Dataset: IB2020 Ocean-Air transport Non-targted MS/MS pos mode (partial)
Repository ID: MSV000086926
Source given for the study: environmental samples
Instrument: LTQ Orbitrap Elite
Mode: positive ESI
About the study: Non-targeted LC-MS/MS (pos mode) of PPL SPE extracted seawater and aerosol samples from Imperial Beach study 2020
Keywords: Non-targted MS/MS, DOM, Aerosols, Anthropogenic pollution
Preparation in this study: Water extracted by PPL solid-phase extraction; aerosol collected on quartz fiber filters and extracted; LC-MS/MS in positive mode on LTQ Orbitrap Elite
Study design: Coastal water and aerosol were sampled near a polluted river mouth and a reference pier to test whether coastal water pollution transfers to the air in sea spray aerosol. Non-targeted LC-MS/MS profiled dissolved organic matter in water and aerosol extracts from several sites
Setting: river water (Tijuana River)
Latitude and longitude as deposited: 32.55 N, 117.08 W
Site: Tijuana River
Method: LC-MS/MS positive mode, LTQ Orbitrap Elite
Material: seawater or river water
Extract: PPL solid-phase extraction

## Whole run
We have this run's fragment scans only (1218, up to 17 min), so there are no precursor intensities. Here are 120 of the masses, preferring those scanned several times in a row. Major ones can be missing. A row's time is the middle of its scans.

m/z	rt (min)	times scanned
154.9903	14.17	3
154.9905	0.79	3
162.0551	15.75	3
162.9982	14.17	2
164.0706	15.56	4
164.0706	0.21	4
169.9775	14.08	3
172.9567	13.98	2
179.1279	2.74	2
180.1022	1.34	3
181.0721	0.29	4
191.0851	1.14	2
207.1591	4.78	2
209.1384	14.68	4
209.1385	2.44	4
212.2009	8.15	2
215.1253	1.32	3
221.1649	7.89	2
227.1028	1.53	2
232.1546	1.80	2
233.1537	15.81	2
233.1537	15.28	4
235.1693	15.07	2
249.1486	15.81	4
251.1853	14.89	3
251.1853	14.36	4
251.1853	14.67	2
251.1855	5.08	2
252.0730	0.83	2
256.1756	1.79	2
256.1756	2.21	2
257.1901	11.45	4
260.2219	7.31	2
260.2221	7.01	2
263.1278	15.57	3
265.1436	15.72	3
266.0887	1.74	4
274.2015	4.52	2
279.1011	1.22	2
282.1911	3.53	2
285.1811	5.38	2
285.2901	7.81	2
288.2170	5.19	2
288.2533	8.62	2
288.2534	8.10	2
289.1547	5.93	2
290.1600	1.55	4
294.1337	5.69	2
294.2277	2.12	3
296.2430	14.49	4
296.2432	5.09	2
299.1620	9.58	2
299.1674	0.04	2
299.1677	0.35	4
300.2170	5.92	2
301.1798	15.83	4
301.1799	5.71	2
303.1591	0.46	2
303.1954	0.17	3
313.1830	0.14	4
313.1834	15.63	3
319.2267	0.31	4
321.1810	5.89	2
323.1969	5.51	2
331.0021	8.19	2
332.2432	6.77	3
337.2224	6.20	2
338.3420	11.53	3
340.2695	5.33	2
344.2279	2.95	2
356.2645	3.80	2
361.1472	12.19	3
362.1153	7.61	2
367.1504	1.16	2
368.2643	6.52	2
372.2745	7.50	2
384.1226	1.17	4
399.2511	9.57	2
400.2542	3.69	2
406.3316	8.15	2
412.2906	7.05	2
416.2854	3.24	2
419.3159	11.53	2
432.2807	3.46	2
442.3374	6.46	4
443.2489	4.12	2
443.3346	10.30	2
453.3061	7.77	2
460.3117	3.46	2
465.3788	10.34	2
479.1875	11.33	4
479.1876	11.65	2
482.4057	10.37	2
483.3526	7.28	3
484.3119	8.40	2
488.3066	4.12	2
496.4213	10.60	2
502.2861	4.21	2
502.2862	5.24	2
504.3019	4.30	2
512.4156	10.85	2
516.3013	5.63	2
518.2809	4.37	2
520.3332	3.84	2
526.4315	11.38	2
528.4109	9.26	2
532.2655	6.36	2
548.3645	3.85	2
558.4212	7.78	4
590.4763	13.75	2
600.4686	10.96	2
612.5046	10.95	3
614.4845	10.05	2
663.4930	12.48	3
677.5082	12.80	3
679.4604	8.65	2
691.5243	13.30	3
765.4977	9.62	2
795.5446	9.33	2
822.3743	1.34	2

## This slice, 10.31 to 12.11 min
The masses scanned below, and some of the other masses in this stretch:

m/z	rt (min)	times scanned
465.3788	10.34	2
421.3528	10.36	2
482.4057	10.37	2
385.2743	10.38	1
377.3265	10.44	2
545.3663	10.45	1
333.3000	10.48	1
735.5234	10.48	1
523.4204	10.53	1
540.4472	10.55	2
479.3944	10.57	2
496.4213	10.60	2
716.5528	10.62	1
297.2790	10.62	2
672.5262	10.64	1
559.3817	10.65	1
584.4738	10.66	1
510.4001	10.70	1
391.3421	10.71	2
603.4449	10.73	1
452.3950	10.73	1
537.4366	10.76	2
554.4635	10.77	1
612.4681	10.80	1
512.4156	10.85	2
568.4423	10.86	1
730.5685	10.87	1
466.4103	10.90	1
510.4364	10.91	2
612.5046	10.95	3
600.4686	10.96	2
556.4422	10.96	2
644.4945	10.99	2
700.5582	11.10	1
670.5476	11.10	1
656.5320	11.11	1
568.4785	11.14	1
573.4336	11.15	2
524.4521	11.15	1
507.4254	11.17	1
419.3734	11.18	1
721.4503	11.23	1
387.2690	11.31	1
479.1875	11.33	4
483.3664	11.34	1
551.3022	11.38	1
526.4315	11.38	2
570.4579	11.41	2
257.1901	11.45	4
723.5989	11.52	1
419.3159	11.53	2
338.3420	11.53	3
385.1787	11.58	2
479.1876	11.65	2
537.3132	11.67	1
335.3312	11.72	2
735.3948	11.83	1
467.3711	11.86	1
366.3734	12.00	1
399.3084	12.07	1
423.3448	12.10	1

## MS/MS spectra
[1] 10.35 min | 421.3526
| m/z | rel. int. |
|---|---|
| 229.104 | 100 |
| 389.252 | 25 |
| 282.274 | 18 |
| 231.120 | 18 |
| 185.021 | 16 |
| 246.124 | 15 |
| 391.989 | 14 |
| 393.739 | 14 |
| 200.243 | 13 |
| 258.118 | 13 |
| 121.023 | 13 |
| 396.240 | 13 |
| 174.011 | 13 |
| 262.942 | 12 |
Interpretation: The ion is C23H49O6+. This scan alone may not settle the call.

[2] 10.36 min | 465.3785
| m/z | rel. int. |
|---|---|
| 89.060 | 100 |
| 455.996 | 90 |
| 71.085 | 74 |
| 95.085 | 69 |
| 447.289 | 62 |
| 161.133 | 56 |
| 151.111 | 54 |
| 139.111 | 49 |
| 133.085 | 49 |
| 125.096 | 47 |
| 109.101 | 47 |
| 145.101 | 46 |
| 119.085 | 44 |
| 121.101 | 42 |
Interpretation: Ion C25H53O7+, likely [M+H]+ of C25H52O7; structure open. Class: Organooxygen compounds. This scan alone may not settle the call.
Peaks:
- 71.085 C5H11+
- 95.085 C7H11+
- 109.101 C8H13+
- 119.085 C9H11+
- 121.101 C9H13+
- 125.096 C8H13O+
- 139.111 C9H15O+
- 145.101 C11H13+
- 151.111 C10H15O+
- 161.133 C12H17+

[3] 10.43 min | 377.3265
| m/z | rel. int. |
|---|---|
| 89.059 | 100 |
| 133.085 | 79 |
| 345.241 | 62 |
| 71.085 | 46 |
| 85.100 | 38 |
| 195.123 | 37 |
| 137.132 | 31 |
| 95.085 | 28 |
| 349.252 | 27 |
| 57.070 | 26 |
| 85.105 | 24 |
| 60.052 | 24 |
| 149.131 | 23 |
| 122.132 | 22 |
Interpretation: Ion C21H45O5+, likely [M+H]+ of C21H44O5; structure open.
Chance of each structure for C21H44O5 [M+H]+:
- 0.46 2-[2-[2-(2-tridecoxyethoxy)ethoxy]ethoxy]ethanol, CCCCCCCCCCCCCOCCOCCOCCOCCO
- 0.54 not listed
Peaks:
- 57.070 C4H9+
- 71.085 C5H11+
- 85.100 C6H13+
- 95.085 C7H11+
- 137.132 C10H17+
- 149.131 C11H17+

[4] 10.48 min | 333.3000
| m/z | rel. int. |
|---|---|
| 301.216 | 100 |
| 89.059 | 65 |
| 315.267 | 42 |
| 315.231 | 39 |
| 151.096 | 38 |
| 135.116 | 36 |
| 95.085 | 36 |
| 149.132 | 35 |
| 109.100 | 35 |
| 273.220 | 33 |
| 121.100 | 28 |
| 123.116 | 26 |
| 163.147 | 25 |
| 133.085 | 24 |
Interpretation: The ion is C19H41O4+. Class: Organooxygen compounds. This scan alone may not settle the call.
Peaks:
- 95.085 C7H11+
- 109.100 C8H13+
- 121.100 C9H13+
- 123.116 C9H15+
- 135.116 C10H15+
- 149.132 C11H17+
- 151.096 C6H15O4+
- 163.147 C12H19+

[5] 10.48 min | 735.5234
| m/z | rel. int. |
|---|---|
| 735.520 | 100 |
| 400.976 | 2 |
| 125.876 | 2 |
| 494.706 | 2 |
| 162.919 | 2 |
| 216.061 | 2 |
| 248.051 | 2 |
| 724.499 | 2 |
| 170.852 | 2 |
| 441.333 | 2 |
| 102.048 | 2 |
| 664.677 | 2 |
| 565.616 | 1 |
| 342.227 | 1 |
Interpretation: Tentative composition C37H76NaO12+. Another ion of the same compound would help confirm this.

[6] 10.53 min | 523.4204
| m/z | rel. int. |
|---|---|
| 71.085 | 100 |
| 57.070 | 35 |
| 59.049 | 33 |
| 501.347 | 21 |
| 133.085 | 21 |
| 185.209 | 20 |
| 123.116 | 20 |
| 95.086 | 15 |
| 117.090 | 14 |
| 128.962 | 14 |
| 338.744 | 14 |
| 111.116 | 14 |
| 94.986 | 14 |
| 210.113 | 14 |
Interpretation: Tentative composition C28H59O8+. This scan alone may not settle the call.
Peaks:
- 57.070 C4H9+
- 59.049 C3H7O+
- 71.085 C5H11+
- 95.086 C7H11+
- 111.116 C8H15+
- 117.090 C6H13O2+
- 123.116 C9H15+

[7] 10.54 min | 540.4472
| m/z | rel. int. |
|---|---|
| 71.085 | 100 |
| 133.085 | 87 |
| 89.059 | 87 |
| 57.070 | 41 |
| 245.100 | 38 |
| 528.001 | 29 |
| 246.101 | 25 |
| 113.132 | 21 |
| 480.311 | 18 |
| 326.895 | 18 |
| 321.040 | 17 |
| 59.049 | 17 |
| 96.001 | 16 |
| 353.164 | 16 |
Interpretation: [M+NH4]+ of C28H58O8; a weak lead is CCCCCCCCCCCCCCOCCOCCOCCOCCOCCOCCOCCO or something close to it.
Peaks:
- 57.070 C4H9+
- 59.049 C3H7O+
- 71.085 C5H11+
- 113.132 C8H17+

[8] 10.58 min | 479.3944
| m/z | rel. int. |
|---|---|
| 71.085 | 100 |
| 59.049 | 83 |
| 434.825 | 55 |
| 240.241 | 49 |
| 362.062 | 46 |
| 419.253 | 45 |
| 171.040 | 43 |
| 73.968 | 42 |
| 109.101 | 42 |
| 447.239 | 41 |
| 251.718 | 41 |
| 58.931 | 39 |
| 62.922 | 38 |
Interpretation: The ion is C26H55O7+. This scan alone may not settle the call.

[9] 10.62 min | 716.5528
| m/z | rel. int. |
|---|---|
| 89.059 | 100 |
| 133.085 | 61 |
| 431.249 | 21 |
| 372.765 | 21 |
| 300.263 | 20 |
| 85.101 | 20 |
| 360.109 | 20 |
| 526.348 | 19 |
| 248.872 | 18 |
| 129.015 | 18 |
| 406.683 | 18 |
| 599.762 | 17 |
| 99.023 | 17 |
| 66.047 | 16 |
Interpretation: [M+NH4]+ of C36H74O12; a weak lead is CCCCCCCCCCCCCCOCCOCCOCCOCCOCCOCCOCCOCCOCCOCCOCCO or something close to it.
Chance of each structure for C36H74O12 [M+NH4]+:
- 0.04 CCCCCCCCCCCCCCOCCOCCOCCOCCOCCOCCOCCOCCOCCOCCOCCO
- 0.03 CCCCCCCCOCCOCCOCCOCCOCCOCCOCCOCCOCCOCCOCCOCCCCCC
- 0.03 CCCCCCCCCCCCOCCCCOCCOCCOCCOCCOCCOCCOCCOCCOCCOCCO
- 0.90 not listed
Peaks:
- 85.101 C6H13+
- 89.059 C4H9O2+
- 133.085 C6H13O3+

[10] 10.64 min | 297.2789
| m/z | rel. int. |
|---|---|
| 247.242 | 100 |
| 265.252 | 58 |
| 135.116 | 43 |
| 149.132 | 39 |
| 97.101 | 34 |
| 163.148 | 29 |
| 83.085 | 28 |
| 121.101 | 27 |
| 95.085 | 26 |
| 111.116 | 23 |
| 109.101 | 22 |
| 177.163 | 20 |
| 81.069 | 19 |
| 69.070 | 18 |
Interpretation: Ion C19H37O2+, likely [M+H]+ of C19H36O2; structure open.
Peaks:
- 69.070 C5H9+
- 81.069 C6H9+
- 83.085 C6H11+
- 95.085 C7H11+
- 97.101 C7H13+
- 109.101 C8H13+
- 111.116 C8H15+
- 121.101 C9H13+
- 135.116 C10H15+
- 149.132 C11H17+
- 163.148 C12H19+
- 247.242 C18H31+
- 265.252 C18H33O+ (CH4O lost)

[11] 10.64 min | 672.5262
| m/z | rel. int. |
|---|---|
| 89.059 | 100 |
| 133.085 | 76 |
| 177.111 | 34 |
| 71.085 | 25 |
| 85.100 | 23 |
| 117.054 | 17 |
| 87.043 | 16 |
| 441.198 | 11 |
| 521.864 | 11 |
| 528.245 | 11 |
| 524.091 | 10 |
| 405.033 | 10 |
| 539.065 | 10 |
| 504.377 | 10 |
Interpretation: Ion C34H74NO11+, likely [M+NH4]+ of C34H70O11; structure open. Class: Organooxygen compounds.
Chance of each structure for C34H70O11 [M+NH4]+:
- 0.20 CCCCCCCCCCCCCCOCCOCCOCCOCCOCCOCCOCCOCCOCCOCCO
- 0.80 not listed
Peaks:
- 71.085 C5H11+
- 85.100 C6H13+
- 87.043 C4H7O2+
- 89.059 C4H9O2+
- 117.054 C5H9O3+
- 133.085 C6H13O3+
- 177.111 C8H17O4+

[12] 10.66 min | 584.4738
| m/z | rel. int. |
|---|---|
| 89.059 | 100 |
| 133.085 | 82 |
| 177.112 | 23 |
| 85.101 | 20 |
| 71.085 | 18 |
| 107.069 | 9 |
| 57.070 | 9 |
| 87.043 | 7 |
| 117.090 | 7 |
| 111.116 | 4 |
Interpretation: [M+NH4]+ of C30H62O9; a weak lead is CCCCCCCCCCCCCCOCCOCCOCCOCCOCCOCCOCCOCCO or something close to it. Class: Organooxygen compounds.
Chance of each structure for C30H62O9 [M+NH4]+:
- 0.43 CCCCCCCCCCCCCCOCCOCCOCCOCCOCCOCCOCCOCCO
- 0.57 not listed
Peaks:
- 57.070 C4H9+
- 71.085 C5H11+
- 85.101 C6H13+
- 87.043 C4H7O2+
- 89.059 C4H9O2+
- 107.069 C4H11O3+
- 111.116 C8H15+
- 117.090 C6H13O2+
- 133.085 C6H13O3+
- 177.112 C8H17O4+

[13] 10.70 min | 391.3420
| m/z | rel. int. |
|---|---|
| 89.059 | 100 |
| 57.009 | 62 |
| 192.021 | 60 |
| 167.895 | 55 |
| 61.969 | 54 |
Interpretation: The ion is C22H47O5+. This scan alone may not settle the call.

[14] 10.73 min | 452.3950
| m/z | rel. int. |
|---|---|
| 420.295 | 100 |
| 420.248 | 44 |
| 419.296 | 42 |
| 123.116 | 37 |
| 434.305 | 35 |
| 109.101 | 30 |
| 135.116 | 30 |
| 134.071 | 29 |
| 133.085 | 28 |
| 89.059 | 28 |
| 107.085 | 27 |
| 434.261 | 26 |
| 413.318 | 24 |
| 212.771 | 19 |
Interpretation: The ion is C24H54NO6+. This scan alone may not settle the call.

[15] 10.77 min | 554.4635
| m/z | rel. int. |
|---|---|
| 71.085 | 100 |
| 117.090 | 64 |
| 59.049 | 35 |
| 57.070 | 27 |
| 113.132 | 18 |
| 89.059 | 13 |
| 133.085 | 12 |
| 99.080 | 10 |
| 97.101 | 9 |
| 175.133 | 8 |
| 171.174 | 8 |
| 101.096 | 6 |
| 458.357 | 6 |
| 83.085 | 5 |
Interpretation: Ion C29H64NO8+, likely [M+NH4]+ of C29H60O8; structure open.
Chance of each structure for C29H60O8 [M+NH4]+:
- 0.14 CCCCCCCCOCC(C)OCC(C)OCC(C)OCC(C)OCC(C)OCC(C)OCC(C)O (in silico)
- 0.06 CCCCC(CC)COCC(C)OCC(C)OCC(C)OCC(C)OCC(C)OCC(C)OCC(C)O (in silico)
- 0.80 not listed
Peaks:
- 57.070 C4H9+
- 59.049 C3H7O+
- 71.085 C5H11+
- 83.085 C6H11+
- 97.101 C7H13+
- 99.080 C6H11O+
- 101.096 C6H13O+
- 113.132 C8H17+
- 117.090 C6H13O2+
- 171.174 C11H23O+
- 175.133 C9H19O3+

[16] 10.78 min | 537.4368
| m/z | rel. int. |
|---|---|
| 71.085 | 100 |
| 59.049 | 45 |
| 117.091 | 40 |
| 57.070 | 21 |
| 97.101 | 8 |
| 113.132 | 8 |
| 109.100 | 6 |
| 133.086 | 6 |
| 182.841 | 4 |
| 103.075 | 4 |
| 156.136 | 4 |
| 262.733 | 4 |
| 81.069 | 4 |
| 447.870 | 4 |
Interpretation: Comes out with scan 15, and the two masses fit one molecule, C29H60O8, as [M+NH4]+ there and [M+H]+ here. So this ion is probably C29H61O8+.
Chance of each structure for C29H60O8 [M+H]+:
- 0.16 CCCCCCCCOCC(C)OCC(C)OCC(C)OCC(C)OCC(C)OCC(C)OCC(C)O (in silico)
- 0.84 not listed
Peaks:
- 57.070 C4H9+
- 59.049 C3H7O+
- 71.085 C5H11+
- 81.069 C6H9+
- 97.101 C7H13+
- 103.075 C5H11O2+
- 109.100 C8H13+
- 113.132 C8H17+
- 117.091 C6H13O2+

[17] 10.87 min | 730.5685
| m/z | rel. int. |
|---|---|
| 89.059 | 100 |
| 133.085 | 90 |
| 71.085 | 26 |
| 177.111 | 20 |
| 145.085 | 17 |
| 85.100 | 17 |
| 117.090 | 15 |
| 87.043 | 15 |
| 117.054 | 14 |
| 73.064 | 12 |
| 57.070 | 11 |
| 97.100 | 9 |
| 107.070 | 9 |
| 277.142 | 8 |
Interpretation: [M+NH4]+ of C37H76O12; a weak lead is CCCCCCCCCCCCCCCOCCOCCOCCOCCOCCOCCOCCOCCOCCOCCOCCO or something close to it. Class: Organooxygen compounds.
Peaks:
- 57.070 C4H9+
- 71.085 C5H11+
- 73.064 C4H9O+
- 85.100 C6H13+
- 87.043 C4H7O2+
- 89.059 C4H9O2+
- 97.100 C7H13+
- 107.070 C4H11O3+
- 117.054 C5H9O3+
- 117.090 C6H13O2+
- 133.085 C6H13O3+
- 145.085 C7H13O3+
- 177.111 C8H17O4+
- 277.142 C16H21O4+

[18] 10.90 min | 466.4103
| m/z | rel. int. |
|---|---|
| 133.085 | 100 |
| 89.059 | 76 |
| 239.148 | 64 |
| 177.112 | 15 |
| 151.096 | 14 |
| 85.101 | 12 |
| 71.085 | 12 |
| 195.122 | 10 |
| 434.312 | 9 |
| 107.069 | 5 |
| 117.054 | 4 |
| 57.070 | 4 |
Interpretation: [M+NH4]+ of C25H52O6; a weak lead is CCCCCCCCCCCCCCCOCCOCCOCCOCCOCCO or something close to it. Class: Organooxygen compounds.
Peaks:
- 57.070 C4H9+
- 71.085 C5H11+
- 85.101 C6H13+
- 107.069 C4H11O3+
- 117.054 C5H9O3+
- 151.096 C6H15O4+
- 195.122 C8H19O5+
- 239.148 C10H23O6+

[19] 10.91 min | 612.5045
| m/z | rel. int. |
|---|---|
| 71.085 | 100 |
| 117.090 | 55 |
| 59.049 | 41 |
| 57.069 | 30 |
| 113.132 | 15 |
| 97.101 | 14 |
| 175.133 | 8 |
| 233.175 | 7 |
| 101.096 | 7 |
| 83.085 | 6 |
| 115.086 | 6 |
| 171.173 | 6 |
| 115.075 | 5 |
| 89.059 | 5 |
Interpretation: Ion C32H70NO9+, likely [M+NH4]+ of C32H66O9; structure open. Class: Organooxygen compounds.
Chance of each structure for C32H66O9 [M+NH4]+:
- 0.11 CCCCCCCCOCC(C)OCC(C)OCC(C)OCC(C)OCC(C)OCC(C)OCC(C)OCC(C)O (in silico)
- 0.05 CCCCC(CC)COCC(C)OCC(C)OCC(C)OCC(C)OCC(C)OCC(C)OCC(C)OCC(C)O (in silico)
- 0.84 not listed
Peaks:
- 57.069 C4H9+
- 59.049 C3H7O+
- 71.085 C5H11+
- 83.085 C6H11+
- 97.101 C7H13+
- 101.096 C6H13O+
- 113.132 C8H17+
- 115.075 C6H11O2+
- 117.090 C6H13O2+
- 171.173 C11H23O+
- 175.133 C9H19O3+
- 233.175 C12H25O4+

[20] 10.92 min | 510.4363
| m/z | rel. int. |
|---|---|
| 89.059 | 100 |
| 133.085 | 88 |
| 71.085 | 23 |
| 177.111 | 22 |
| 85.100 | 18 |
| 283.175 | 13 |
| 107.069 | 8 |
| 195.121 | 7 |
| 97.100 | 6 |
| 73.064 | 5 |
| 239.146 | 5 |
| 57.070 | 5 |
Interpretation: [M+NH4]+ of C27H56O7; a weak lead is CCCCCCCCCCCCCCCOCCOCCOCCOCCOCCOCCO or something close to it. Class: Organooxygen compounds.
Peaks:
- 57.070 C4H9+
- 71.085 C5H11+
- 73.064 C4H9O+
- 85.100 C6H13+
- 97.100 C7H13+
- 107.069 C4H11O3+
- 195.121 C8H19O5+

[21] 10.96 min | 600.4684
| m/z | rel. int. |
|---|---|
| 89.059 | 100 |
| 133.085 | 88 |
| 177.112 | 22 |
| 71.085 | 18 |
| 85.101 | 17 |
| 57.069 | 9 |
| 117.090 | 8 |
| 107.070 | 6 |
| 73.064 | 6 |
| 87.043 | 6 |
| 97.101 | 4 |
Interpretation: [M+NH4]+ of Polidocanol (C30H62O10); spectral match. CCCCCCCCCCCCOCCOCCOCCOCCOCCOCCOCCOCCOCCO The spectrum does not place double bonds or branches.
Peaks:
- 57.069 C4H9+
- 71.085 C5H11+
- 73.064 C4H9O+
- 85.101 C6H13+
- 87.043 C4H7O2+
- 89.059 C4H9O2+
- 97.101 C7H13+
- 107.070 C4H11O3+
- 117.090 C6H13O2+
- 133.085 C6H13O3+
- 177.112 C8H17O4+

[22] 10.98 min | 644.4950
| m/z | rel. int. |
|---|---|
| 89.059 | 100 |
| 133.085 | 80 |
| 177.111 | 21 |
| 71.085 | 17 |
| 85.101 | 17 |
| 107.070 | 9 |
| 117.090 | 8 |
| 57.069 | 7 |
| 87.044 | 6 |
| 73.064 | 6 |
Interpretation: [M+NH4]+ of C32H66O11; a weak lead is CCCCCCCCCCCCOCCOCCOCCOCCOCCOCCOCCOCCOCCOCCO or something close to it.
Peaks:
- 57.069 C4H9+
- 71.085 C5H11+
- 73.064 C4H9O+
- 85.101 C6H13+
- 87.044 C4H7O2+
- 89.059 C4H9O2+
- 107.070 C4H11O3+
- 117.090 C6H13O2+
- 133.085 C6H13O3+
- 177.111 C8H17O4+

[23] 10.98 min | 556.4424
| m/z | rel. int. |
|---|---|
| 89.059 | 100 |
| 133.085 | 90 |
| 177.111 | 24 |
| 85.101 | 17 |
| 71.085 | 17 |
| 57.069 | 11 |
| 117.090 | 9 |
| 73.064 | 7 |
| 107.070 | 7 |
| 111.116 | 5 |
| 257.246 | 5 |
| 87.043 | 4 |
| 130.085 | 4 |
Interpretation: [M+NH4]+ of C28H58O9; a weak lead is Octaethylene glycol monododecyl ether, CCCCCCCCCCCCOCCOCCOCCOCCOCCOCCOCCOCCO or something close to it. Class: Organooxygen compounds.
Peaks:
- 57.069 C4H9+
- 71.085 C5H11+
- 73.064 C4H9O+
- 85.101 C6H13+
- 87.043 C4H7O2+
- 89.059 C4H9O2+
- 107.070 C4H11O3+
- 111.116 C8H15+
- 117.090 C6H13O2+
- 133.085 C6H13O3+
- 177.111 C8H17O4+
- 257.246 C16H33O2+

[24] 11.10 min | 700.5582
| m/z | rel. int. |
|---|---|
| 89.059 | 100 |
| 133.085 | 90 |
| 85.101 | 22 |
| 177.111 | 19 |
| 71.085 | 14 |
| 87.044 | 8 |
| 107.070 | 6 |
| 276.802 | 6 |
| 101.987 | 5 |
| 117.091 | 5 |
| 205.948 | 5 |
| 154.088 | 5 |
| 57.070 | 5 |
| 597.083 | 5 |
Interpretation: [M+NH4]+ of C36H74O11; a weak lead is CCCCCCCCCCCCCCCCOCCOCCOCCOCCOCCOCCOCCOCCOCCOCCO or something close to it. Class: Organooxygen compounds.
Peaks:
- 57.070 C4H9+
- 71.085 C5H11+
- 85.101 C6H13+
- 87.044 C4H7O2+
- 89.059 C4H9O2+
- 107.070 C4H11O3+
- 117.091 C6H13O2+
- 133.085 C6H13O3+
- 177.111 C8H17O4+

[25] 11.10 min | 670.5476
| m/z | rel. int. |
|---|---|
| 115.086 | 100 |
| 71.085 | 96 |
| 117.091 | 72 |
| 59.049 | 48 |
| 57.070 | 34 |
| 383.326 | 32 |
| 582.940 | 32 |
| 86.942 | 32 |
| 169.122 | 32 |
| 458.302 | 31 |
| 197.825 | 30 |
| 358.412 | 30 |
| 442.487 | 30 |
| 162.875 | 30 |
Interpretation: The ion is C35H76NO10+. This scan alone may not settle the call.

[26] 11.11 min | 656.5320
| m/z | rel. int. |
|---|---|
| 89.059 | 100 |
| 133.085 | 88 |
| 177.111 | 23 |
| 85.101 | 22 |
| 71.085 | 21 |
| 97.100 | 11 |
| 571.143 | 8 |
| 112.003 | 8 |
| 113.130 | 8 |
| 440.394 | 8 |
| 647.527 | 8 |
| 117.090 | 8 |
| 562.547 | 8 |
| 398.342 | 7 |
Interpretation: Ion C34H74NO10+, likely [M+NH4]+ of C34H70O10; structure open.
Chance of each structure for C34H70O10 [M+NH4]+:
- 0.38 CCCCCCCCCCCCCCCCOCCOCCOCCOCCOCCOCCOCCOCCOCCO
- 0.09 CCCCCCCCOCCOCCOCCOCCOCCOCCOCCOCCOCCOCCCCCCCC
- 0.53 not listed
Peaks:
- 71.085 C5H11+
- 85.101 C6H13+
- 97.100 C7H13+
- 117.090 C6H13O2+

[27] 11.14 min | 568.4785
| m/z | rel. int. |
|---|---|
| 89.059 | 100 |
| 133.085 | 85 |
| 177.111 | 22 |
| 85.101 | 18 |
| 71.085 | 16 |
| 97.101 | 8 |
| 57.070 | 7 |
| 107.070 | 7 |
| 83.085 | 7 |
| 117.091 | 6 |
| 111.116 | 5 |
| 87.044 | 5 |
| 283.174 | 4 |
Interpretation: [M+NH4]+ of C30H62O8; a weak lead is CCCCCCCCCCCCCCCCOCCOCCOCCOCCOCCOCCOCCO or something close to it. Class: Organooxygen compounds.
Peaks:
- 57.070 C4H9+
- 71.085 C5H11+
- 83.085 C6H11+
- 85.101 C6H13+
- 87.044 C4H7O2+
- 97.101 C7H13+
- 107.070 C4H11O3+
- 111.116 C8H15+
- 117.091 C6H13O2+
- 283.174 C12H27O7+

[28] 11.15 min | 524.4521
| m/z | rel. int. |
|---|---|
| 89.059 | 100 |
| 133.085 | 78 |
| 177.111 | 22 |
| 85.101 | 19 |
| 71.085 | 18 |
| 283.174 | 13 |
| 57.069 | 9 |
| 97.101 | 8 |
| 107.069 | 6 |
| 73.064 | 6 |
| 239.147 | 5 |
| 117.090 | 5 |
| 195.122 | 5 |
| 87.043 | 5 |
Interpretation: [M+NH4]+ of C28H58O7; a weak lead is CCCCCCCCCCCCCCCCOCCOCCOCCOCCOCCOCCO or something close to it.
Peaks:
- 57.069 C4H9+
- 71.085 C5H11+
- 73.064 C4H9O+
- 85.101 C6H13+
- 87.043 C4H7O2+
- 97.101 C7H13+
- 107.069 C4H11O3+
- 117.090 C6H13O2+
- 195.122 C8H19O5+
- 283.174 C12H27O7+

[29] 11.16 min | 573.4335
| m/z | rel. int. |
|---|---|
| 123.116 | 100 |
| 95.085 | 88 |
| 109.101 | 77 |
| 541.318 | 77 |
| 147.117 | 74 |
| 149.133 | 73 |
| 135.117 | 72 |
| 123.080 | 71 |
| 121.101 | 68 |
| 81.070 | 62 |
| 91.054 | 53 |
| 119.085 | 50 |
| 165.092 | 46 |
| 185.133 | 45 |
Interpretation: Appears at about the same time as scan 27, and the two masses fit one molecule, C30H62O8, as [M+NH4]+ there and [M+Na]+ here. The ion is then C30H62NaO8+.
Peaks:
- 81.070 C6H9+
- 91.054 C7H7+
- 95.085 C7H11+
- 109.101 C8H13+
- 119.085 C9H11+
- 121.101 C9H13+
- 123.080 C8H11O+
- 123.116 C9H15+
- 135.117 C10H15+
- 147.117 C11H15+
- 149.133 C11H17+

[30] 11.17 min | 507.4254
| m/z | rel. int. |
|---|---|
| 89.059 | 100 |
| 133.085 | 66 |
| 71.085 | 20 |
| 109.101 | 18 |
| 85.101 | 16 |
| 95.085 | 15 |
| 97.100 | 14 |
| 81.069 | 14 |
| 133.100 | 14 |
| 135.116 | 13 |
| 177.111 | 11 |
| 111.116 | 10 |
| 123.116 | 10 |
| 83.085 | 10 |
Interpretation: Elutes with scan 28, and the two masses fit one molecule, C28H58O7, as [M+NH4]+ there and [M+H]+ here. So this ion is probably C28H59O7+.
Chance of each structure for C28H58O7 [M+H]+:
- 0.22 CCCCCCCCCCCCCCCCOCCOCCOCCOCCOCCOCCO
- 0.78 not listed
Peaks:
- 71.085 C5H11+
- 81.069 C6H9+
- 83.085 C6H11+
- 85.101 C6H13+
- 95.085 C7H11+
- 97.100 C7H13+
- 109.101 C8H13+
- 111.116 C8H15+
- 123.116 C9H15+
- 133.100 C10H13+
- 135.116 C10H15+

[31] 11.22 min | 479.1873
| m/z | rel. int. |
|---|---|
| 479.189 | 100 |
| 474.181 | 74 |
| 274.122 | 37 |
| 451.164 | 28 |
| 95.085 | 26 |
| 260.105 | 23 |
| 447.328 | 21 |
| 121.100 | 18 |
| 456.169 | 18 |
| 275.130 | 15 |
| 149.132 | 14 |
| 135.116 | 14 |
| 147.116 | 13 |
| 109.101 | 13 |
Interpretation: By mass alone: 149.132 C11H17+, 147.116 C11H15+, 135.116 C10H15+, 121.100 C9H13+, 109.101 C8H13+, 95.085 C7H11+.

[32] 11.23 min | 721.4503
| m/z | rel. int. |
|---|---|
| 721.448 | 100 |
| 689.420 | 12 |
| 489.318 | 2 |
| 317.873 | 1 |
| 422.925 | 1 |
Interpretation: Ion C38H66NaO11+, likely [M+Na]+ of C38H66O11; structure open.
Peaks:
- 489.318 C29H45O6+
- 689.420 C37H62NaO10+ (CH4O lost)
- 721.448 C38H66NaO11+ precursor

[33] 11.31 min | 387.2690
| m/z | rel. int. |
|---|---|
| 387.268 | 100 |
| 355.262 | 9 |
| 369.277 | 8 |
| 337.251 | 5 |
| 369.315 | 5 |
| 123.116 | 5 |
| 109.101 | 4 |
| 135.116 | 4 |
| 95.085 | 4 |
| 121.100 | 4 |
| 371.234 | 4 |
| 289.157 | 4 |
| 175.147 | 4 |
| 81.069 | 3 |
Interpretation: By mass alone: 135.116 C10H15+, 123.116 C9H15+, 121.100 C9H13+, 109.101 C8H13+, 95.085 C7H11+, 81.069 C6H9+.

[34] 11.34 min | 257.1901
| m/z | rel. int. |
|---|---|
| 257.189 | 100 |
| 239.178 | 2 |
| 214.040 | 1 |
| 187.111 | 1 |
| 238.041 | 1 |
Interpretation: The ion is C18H25O+.
Peaks:
- 187.111 C13H15O+ (C5H10 lost)
- 239.178 C18H23+ (H2O lost)
- 257.189 C18H25O+ precursor

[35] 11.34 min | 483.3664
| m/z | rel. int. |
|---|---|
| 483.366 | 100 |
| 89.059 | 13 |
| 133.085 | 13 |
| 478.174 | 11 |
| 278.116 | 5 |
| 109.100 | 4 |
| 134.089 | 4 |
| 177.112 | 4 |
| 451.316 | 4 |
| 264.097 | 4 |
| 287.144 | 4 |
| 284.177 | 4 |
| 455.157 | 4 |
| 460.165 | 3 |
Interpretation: By mass alone: 133.085 C6H13O3+, 109.100 C8H13+, 89.059 C4H9O2+.

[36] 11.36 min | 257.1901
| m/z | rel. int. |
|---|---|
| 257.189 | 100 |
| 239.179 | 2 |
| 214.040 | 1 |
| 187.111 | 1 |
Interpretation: Ion C18H25O+, likely [M+H]+ of C18H24O; structure open.
Peaks:
- 187.111 C13H15O+ (C5H10 lost)
- 239.179 C18H23+ (H2O lost)
- 257.189 C18H25O+ precursor

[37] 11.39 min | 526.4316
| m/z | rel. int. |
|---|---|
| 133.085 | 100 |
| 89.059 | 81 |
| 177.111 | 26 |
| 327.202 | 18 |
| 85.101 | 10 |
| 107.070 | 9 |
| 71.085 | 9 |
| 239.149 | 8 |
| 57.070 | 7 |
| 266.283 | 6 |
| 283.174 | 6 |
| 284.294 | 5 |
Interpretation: Ion C27H60NO8+, likely [M+NH4]+ of C27H56O8; structure open.
Chance of each structure for C27H56O8 [M+NH4]+:
- 0.19 CCCCCCCCCCCCCOCCOCCOCCOCCOCCOCCOCCO
- 0.10 CCCCCCCCCCCC(C)OCCOCCOCCOCCOCCOCCOCCO (in silico)
- 0.71 not listed
Peaks:
- 57.070 C4H9+
- 71.085 C5H11+
- 85.101 C6H13+
- 107.070 C4H11O3+
- 266.283 C18H36N+
- 283.174 C12H27O7+

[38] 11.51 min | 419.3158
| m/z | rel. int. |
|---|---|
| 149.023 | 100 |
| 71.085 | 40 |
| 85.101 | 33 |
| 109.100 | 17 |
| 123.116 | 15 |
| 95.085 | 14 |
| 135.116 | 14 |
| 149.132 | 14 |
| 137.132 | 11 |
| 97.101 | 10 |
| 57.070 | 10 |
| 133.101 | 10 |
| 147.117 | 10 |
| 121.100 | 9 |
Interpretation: Likely Diisononyl phthalate, CC(C)CCCCCCOC(=O)c1ccccc1C(=O)OCCCCCCC(C)C or a close isomer (C26H42O4, [M+H]+).
Chance of each structure for C26H42O4 [M+H]+:
- 0.44 Diisononyl phthalate, CC(C)CCCCCCOC(=O)c1ccccc1C(=O)OCCCCCCC(C)C
- 0.09 Maxacalcitol, C=C1C(=CC=C2CCCC3(C)C2CCC3C(C)OCCC(C)(C)O)CC(O)CC1O
- 0.07 2-(16-methylheptadecoxycarbonyl)benzoic acid, CC(C)CCCCCCCCCCCCCCCOC(=O)c1ccccc1C(=O)O
- 0.06 Dinonyl phthalate, CCCCCCCCCOC(=O)c1ccccc1C(=O)OCCCCCCCCC
- 0.34 not listed
Peaks:
- 57.070 C4H9+
- 71.085 C5H11+
- 85.101 C6H13+
- 95.085 C7H11+
- 97.101 C7H13+
- 109.100 C8H13+
- 121.100 C9H13+
- 123.116 C9H15+
- 133.101 C10H13+
- 135.116 C10H15+
- 137.132 C10H17+
- 147.117 C11H15+
- 149.023 C8H5O3+
- 149.132 C11H17+

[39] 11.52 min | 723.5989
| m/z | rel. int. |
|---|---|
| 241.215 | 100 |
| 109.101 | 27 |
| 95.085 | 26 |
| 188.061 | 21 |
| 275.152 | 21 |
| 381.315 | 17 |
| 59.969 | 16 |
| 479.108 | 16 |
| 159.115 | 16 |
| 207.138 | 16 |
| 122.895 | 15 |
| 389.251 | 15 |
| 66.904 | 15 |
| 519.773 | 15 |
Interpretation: By mass alone: 109.101 C8H13+, 95.085 C7H11+.

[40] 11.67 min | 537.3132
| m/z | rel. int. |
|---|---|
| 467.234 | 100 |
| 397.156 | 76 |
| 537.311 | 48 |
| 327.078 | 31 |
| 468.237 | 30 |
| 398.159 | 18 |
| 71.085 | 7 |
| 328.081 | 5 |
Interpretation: [M+H]+ of C33H45O4P; a weak lead is tris[4-(2-methylbutan-2-yl)phenyl] phosphate, CCC(C)(C)c1ccc(OP(=O)(Oc2ccc(C(C)(C)CC)cc2)Oc2ccc(C(C)(C)CC)cc2)cc1 or something close to it.
Chance of each structure for C33H45O4P [M+H]+:
- 0.42 tris[4-(2-methylbutan-2-yl)phenyl] phosphate, CCC(C)(C)c1ccc(OP(=O)(Oc2ccc(C(C)(C)CC)cc2)Oc2ccc(C(C)(C)CC)cc2)cc1
- 0.10 tris[2-(2-methylbutan-2-yl)phenyl] phosphate, CCC(C)(C)c1ccccc1OP(=O)(Oc1ccccc1C(C)(C)CC)Oc1ccccc1C(C)(C)CC
- 0.48 not listed
Peaks:
- 71.085 C5H11+
- 327.078 C18H16O4P+
- 397.156 C23H26O4P+
- 467.234 C28H36O4P+ (C5H10 lost)
- 537.311 C33H46O4P+ precursor

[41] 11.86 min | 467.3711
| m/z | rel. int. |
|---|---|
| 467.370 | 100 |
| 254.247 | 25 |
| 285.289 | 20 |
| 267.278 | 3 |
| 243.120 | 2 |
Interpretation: Unknown.

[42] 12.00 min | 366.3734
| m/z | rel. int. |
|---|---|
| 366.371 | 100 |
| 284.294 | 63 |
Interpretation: Ion C24H48NO+, likely [M+H]+ of C24H47NO; structure open.
Chance of each structure for C24H47NO [M+H]+:
- 0.46 N-cyclohexyloctadecanamide, CCCCCCCCCCCCCCCCCC(=O)NC1CCCCC1
- 0.54 not listed
Peaks:
- 284.294 C18H38NO+ (C6H10 lost)
- 366.371 C24H48NO+ precursor

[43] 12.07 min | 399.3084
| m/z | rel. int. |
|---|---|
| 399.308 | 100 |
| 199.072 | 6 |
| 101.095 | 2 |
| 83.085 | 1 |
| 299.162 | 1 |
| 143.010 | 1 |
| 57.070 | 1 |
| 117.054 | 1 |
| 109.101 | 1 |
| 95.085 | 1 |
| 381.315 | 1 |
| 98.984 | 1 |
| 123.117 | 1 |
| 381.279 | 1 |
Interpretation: By mass alone: 117.054 C5H9O3+, 109.101 C8H13+, 101.095 C6H13O+, 95.085 C7H11+, 57.070 C4H9+. Tentative formulas, best first: C21H44NaO5+ 0.13.

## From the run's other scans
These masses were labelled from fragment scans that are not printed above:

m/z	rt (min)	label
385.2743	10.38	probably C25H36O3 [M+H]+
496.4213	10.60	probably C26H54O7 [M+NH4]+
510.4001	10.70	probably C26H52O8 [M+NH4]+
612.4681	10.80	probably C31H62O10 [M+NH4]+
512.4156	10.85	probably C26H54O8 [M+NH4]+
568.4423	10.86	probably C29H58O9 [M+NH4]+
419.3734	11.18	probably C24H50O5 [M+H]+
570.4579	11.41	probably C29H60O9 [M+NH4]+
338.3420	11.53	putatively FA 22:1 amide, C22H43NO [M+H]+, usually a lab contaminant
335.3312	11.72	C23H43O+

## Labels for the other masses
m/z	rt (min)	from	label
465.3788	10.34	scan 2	probably C25H52O7 [M+H]+
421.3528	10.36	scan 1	probably C23H49O6+
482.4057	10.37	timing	probably [M+NH4]+ of the molecule that gives 465.3788 (C25H52O7)
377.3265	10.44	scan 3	probably C21H44O5 [M+H]+
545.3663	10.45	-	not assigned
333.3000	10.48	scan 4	probably C19H41O4+
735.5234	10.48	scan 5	tentatively C37H76NaO12+
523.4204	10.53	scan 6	tentatively C28H59O8+
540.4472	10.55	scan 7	tentatively CCCCCCCCCCCCCCOCCOCCOCCOCCOCCOCCOCCO or an isomer, C28H58O8 [M+NH4]+, usually a lab contaminant
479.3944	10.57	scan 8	probably C26H55O7+
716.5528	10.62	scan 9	tentatively CCCCCCCCCCCCCCOCCOCCOCCOCCOCCOCCOCCOCCOCCOCCOCCO or an isomer, C36H74O12 [M+NH4]+, usually a lab contaminant
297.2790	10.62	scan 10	probably C19H36O2 [M+H]+
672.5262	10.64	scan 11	probably C34H70O11 [M+NH4]+
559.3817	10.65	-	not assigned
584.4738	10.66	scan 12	tentatively CCCCCCCCCCCCCCOCCOCCOCCOCCOCCOCCOCCOCCO or an isomer, C30H62O9 [M+NH4]+, usually a lab contaminant
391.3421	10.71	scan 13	probably C22H47O5+
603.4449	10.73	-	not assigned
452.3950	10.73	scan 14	probably C24H54NO6+
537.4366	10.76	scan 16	probably C29H60O8 [M+H]+
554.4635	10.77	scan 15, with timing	probably [M+NH4]+ of the molecule that gives 537.4366 (C29H60O8)
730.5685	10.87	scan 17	tentatively CCCCCCCCCCCCCCCOCCOCCOCCOCCOCCOCCOCCOCCOCCOCCOCCO or an isomer, C37H76O12 [M+NH4]+, usually a lab contaminant
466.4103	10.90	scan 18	tentatively CCCCCCCCCCCCCCCOCCOCCOCCOCCOCCO or an isomer, C25H52O6 [M+NH4]+, usually a lab contaminant
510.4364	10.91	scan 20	tentatively CCCCCCCCCCCCCCCOCCOCCOCCOCCOCCOCCO or an isomer, C27H56O7 [M+NH4]+, usually a lab contaminant
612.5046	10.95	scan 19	probably C32H66O9 [M+NH4]+, in a PEG-type series, so probably a contaminant
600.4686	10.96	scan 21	putatively Polidocanol or an isomer, C30H62O10 [M+NH4]+, usually a lab contaminant
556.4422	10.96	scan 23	tentatively Octaethylene glycol monododecyl ether or an isomer, C28H58O9 [M+NH4]+, usually a lab contaminant
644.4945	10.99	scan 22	tentatively CCCCCCCCCCCCOCCOCCOCCOCCOCCOCCOCCOCCOCCOCCO or an isomer, C32H66O11 [M+NH4]+, usually a lab contaminant
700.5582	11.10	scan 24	tentatively CCCCCCCCCCCCCCCCOCCOCCOCCOCCOCCOCCOCCOCCOCCOCCO or an isomer, C36H74O11 [M+NH4]+, usually a lab contaminant
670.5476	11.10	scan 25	probably C35H76NO10+
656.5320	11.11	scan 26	probably C34H70O10 [M+NH4]+, in a PEG-type series, so probably a contaminant
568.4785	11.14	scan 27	tentatively CCCCCCCCCCCCCCCCOCCOCCOCCOCCOCCOCCOCCO or an isomer, C30H62O8 [M+NH4]+, usually a lab contaminant
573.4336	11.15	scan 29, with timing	probably [M+Na]+ of the molecule that gives 568.4785 (tentatively CCCCCCCCCCCCCCCCOCCOCCOCCOCCOCCOCCOCCO or an isomer), usually a lab contaminant
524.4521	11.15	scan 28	tentatively CCCCCCCCCCCCCCCCOCCOCCOCCOCCOCCOCCO or an isomer, C28H58O7 [M+NH4]+, usually a lab contaminant
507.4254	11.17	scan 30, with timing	probably [M+H]+ of the molecule that gives 524.4521 (tentatively CCCCCCCCCCCCCCCCOCCOCCOCCOCCOCCOCCO or an isomer), usually a lab contaminant
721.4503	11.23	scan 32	probably C38H66O11 [M+Na]+
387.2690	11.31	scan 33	not assigned
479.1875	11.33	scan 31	not assigned
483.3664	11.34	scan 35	not assigned
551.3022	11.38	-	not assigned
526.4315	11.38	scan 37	probably C27H56O8 [M+NH4]+
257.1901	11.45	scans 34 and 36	probably C18H24O [M+H]+
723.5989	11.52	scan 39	not assigned
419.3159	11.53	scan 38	likely Diisononyl phthalate or an isomer, C26H42O4 [M+H]+, usually a lab contaminant
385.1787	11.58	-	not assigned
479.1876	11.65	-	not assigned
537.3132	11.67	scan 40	tentatively tris[4-(2-methylbutan-2-yl)phenyl] phosphate or an isomer, C33H45O4P [M+H]+, usually a lab contaminant
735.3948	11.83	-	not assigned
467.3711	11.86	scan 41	not assigned
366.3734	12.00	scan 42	probably C24H47NO [M+H]+
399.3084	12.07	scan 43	not assigned
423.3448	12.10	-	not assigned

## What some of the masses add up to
- At 10.34 min, 2 masses probably come from one molecule, C25H52O7: 465.3788 [M+H]+ and 482.4057 [M+NH4]+.
- At 10.76 min, 2 masses probably come from one molecule, C29H60O8: 537.4366 [M+H]+ and 554.4635 [M+NH4]+.
- At 11.14 min, 2 masses probably come from one molecule, tentatively CCCCCCCCCCCCCCCCOCCOCCOCCOCCOCCOCCOCCO or an isomer (C30H62O8), usually a lab contaminant: 568.4785 [M+NH4]+ and 573.4336 [M+Na]+.
- At 11.15 min, 2 masses probably come from one molecule, tentatively CCCCCCCCCCCCCCCCOCCOCCOCCOCCOCCOCCO or an isomer (C28H58O7), usually a lab contaminant: 524.4521 [M+NH4]+ and 507.4254 [M+H]+.